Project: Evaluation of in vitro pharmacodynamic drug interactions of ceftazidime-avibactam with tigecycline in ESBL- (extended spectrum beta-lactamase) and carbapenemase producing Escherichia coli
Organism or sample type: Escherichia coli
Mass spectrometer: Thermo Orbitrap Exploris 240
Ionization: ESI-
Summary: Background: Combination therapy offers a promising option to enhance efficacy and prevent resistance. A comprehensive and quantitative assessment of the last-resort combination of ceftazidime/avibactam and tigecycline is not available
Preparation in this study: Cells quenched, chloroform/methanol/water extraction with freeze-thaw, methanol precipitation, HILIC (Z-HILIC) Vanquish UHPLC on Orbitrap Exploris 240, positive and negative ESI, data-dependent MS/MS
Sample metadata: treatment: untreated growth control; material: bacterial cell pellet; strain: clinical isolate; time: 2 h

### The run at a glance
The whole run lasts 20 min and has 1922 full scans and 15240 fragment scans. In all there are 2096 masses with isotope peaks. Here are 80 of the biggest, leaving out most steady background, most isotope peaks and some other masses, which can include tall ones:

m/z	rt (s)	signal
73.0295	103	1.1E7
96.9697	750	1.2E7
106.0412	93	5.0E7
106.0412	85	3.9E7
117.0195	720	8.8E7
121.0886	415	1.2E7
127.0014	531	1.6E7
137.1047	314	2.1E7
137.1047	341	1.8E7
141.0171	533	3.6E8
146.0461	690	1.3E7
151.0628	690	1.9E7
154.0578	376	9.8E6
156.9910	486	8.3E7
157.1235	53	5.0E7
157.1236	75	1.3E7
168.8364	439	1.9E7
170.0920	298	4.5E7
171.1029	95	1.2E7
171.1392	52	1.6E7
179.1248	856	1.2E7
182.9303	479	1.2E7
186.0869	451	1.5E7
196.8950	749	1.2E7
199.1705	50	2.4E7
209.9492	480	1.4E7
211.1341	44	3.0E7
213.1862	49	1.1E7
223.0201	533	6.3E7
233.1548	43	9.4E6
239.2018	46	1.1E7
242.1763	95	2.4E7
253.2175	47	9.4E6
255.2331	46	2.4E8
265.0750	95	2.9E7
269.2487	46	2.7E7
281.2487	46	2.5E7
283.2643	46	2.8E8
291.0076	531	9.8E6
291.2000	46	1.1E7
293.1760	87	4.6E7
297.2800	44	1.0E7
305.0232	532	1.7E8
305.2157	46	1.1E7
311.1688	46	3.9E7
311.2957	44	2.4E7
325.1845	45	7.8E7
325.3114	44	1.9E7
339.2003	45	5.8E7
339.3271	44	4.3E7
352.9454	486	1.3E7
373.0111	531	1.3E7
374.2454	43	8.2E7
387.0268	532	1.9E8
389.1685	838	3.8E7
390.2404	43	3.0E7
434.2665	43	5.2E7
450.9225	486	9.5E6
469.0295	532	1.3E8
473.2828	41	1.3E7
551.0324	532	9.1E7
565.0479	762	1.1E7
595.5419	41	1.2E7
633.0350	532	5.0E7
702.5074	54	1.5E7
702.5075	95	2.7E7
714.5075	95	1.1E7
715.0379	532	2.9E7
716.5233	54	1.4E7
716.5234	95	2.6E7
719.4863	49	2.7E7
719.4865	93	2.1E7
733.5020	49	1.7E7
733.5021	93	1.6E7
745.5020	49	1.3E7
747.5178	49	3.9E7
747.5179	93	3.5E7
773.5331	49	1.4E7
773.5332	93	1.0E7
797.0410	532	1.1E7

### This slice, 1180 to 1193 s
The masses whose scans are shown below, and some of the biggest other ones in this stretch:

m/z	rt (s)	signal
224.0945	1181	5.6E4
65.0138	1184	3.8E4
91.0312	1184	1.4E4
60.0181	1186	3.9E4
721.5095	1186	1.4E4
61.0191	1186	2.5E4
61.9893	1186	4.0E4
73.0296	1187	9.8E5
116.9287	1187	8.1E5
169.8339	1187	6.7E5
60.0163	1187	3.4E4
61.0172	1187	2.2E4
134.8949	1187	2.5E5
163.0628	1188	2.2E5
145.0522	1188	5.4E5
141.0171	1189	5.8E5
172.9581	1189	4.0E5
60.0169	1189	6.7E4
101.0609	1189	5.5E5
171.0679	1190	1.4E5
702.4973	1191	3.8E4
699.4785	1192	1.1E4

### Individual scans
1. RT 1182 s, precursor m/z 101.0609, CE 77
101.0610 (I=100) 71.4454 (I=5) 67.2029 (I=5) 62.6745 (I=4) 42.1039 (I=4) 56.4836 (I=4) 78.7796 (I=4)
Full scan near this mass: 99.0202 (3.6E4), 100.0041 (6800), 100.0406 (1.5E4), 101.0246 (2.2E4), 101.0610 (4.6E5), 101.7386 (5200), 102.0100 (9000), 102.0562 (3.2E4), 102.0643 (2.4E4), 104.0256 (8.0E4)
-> Best ion formula, uncertain: C5H9O2-. This scan alone may not settle the call.

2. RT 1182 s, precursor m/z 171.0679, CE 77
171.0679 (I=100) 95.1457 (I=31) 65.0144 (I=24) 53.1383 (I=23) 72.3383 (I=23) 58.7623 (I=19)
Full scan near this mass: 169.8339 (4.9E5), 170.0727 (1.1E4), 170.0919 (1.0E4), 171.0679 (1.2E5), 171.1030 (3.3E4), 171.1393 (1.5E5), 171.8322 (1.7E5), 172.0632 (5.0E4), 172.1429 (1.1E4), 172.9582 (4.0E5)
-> Composition C9H7N4-; not identified further. This scan alone may not settle the call. The spectrum may be mixed.

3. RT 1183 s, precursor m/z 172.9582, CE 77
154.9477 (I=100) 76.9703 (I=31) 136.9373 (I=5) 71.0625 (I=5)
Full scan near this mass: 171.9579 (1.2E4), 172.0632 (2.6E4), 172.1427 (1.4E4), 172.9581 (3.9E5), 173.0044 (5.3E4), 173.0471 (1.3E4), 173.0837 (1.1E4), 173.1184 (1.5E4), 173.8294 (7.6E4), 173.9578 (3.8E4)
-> Likely inorganic or metal-containing ion. This scan alone may not settle the call.

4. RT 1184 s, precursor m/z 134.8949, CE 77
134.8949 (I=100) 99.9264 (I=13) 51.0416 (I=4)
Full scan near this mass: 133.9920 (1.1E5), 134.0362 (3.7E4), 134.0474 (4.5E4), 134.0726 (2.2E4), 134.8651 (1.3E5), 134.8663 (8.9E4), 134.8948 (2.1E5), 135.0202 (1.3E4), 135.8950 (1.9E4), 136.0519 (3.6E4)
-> Likely inorganic or metal-containing ion. This scan alone may not settle the call. The spectrum may be mixed.

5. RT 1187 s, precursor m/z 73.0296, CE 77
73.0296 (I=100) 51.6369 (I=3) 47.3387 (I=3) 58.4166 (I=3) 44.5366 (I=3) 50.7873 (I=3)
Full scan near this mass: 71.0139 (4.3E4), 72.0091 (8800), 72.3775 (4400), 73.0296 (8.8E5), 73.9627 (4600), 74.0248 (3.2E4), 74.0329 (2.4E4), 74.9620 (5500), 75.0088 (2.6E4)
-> Composition C3H5O2-; not identified further. This scan alone may not settle the call.

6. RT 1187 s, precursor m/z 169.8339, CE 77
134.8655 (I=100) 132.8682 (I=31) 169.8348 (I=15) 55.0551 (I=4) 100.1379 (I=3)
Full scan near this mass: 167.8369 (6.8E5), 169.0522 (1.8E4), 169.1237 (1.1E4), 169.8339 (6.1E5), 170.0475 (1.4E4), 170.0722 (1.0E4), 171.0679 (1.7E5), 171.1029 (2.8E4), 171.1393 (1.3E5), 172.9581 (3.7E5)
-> Likely inorganic or metal-containing ion. This scan alone may not settle the call.

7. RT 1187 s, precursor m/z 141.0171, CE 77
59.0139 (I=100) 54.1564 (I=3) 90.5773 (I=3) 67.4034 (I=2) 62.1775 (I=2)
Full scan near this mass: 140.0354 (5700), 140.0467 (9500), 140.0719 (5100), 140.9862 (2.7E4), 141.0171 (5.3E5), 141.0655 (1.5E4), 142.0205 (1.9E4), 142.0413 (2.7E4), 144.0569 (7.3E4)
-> Best ion formula, uncertain: C4H6NaO4-. Another ion of the same compound would help confirm this.

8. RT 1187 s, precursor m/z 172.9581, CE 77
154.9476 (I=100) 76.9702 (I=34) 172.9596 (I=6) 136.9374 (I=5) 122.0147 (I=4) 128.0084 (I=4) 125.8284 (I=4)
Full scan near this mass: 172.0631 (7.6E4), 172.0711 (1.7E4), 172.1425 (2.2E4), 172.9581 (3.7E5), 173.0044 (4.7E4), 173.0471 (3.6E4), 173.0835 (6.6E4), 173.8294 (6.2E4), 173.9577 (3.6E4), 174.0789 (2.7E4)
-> Likely inorganic or metal-containing ion. This scan alone may not settle the call.

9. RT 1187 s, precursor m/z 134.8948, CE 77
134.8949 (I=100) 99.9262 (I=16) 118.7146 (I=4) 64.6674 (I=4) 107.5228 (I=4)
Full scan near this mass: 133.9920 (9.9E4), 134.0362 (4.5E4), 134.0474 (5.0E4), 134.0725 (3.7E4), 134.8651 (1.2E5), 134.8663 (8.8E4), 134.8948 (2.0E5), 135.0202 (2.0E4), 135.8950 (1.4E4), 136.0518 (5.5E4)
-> Likely inorganic or metal-containing ion. This scan alone may not settle the call. The spectrum may be mixed.

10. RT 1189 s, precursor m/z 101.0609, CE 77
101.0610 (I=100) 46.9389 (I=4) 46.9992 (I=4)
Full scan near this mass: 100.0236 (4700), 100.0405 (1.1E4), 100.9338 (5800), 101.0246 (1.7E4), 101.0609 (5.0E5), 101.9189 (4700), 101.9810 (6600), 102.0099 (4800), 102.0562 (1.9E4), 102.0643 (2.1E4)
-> Composition C5H9O2-; not identified further. This scan alone may not settle the call.

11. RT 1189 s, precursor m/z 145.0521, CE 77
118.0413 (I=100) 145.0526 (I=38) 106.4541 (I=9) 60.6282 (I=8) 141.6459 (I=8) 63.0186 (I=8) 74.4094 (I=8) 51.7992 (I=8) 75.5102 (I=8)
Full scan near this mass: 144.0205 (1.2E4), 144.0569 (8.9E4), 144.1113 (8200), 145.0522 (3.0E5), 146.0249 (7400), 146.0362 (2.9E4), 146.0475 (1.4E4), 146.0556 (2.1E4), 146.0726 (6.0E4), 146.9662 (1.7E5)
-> Mass differences fit HCN to 118.0413. C7H5N4-; most likely C7H6N4 as [M-H]-. No structure assigned. This scan alone may not settle the call.

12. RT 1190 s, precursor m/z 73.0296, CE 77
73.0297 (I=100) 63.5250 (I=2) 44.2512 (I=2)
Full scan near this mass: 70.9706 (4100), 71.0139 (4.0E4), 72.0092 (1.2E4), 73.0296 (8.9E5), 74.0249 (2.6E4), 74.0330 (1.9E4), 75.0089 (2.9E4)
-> Composition C3H5O2-; not identified further. This scan alone may not settle the call.

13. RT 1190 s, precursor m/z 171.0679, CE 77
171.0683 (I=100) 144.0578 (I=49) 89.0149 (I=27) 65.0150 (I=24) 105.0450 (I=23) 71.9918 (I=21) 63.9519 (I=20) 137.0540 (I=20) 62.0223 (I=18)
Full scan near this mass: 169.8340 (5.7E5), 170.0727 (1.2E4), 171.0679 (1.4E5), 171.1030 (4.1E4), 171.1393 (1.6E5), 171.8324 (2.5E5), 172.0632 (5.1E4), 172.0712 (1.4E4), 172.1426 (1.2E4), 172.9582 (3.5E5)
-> Mass differences fit HCN to 144.0578. C9H7N4-; most likely C9H8N4 as [M-H]-. No structure assigned. This scan alone may not settle the call. The spectrum may be mixed.
Ranked candidates for C9H8N4 [M-H]-:
  C=C1CC(C)=NC(C#N)=C(C#N)N1 (0.11)
  2-[1-(cyanomethyl)pyrrolidin-2-ylidene]propanedinitrile, N#CCN1CCCC1=C(C#N)C#N (0.03)
  5,7-dimethyl-6H-1,4-diazepine-2,3-dicarbonitrile, CC1=NC(C#N)=C(C#N)N=C(C)C1 (0.03)
  not listed (0.83)

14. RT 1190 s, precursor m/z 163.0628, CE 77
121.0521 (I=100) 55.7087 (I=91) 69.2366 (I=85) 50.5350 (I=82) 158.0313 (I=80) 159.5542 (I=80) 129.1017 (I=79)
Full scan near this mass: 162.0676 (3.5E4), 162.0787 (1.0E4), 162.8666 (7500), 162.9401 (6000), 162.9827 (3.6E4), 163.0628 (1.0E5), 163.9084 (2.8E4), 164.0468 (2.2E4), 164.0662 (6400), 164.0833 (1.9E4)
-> Mass differences fit C2H2O to 121.0521. Composition C7H7N4O-; not identified further. This scan alone may not settle the call. Much of the strong signal is not assigned to this ion.

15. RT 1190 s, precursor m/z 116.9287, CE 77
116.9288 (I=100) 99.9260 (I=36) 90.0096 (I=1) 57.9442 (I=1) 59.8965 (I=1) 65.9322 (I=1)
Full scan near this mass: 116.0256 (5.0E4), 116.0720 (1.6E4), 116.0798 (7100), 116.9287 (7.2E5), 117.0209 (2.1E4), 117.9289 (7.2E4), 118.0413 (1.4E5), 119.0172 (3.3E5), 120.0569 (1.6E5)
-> Likely inorganic or metal-containing ion.

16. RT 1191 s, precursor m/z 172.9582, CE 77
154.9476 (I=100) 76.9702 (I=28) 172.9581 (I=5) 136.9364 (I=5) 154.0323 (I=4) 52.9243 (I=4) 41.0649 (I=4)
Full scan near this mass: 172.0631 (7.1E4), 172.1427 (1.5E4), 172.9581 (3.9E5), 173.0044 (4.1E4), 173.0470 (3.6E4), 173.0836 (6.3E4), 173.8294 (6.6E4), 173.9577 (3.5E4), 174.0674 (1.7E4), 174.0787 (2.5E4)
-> Likely inorganic or metal-containing ion. This scan alone may not settle the call.

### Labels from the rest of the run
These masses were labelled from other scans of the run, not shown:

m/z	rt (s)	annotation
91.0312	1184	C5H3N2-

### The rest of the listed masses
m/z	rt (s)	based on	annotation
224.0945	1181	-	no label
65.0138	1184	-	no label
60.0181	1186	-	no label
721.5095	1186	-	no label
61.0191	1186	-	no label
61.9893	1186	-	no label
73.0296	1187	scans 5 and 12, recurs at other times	probably C3H5O2- (perhaps background, or a peak's tail)
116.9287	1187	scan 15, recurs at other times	probably an inorganic or metal-containing ion (perhaps background, or a peak's tail)
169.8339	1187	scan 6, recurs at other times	probably an inorganic or metal-containing ion (perhaps background, or a peak's tail)
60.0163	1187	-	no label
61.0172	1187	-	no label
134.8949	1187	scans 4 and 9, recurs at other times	probably an inorganic or metal-containing ion (perhaps background, or a peak's tail)
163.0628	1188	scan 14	probably C7H7N4O- (the spectrum may be mixed)
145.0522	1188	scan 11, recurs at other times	probably C7H6N4 [M-H]- (perhaps background, or a peak's tail)
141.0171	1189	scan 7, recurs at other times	tentatively C4H6NaO4- (perhaps background, or a peak's tail)
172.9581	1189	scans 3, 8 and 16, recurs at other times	probably an inorganic or metal-containing ion (perhaps background, or a peak's tail)
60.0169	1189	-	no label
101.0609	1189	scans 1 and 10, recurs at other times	tentatively C5H9O2- (perhaps background, or a peak's tail)
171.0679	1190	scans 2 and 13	probably C9H8N4 [M-H]- (the spectrum may be mixed)
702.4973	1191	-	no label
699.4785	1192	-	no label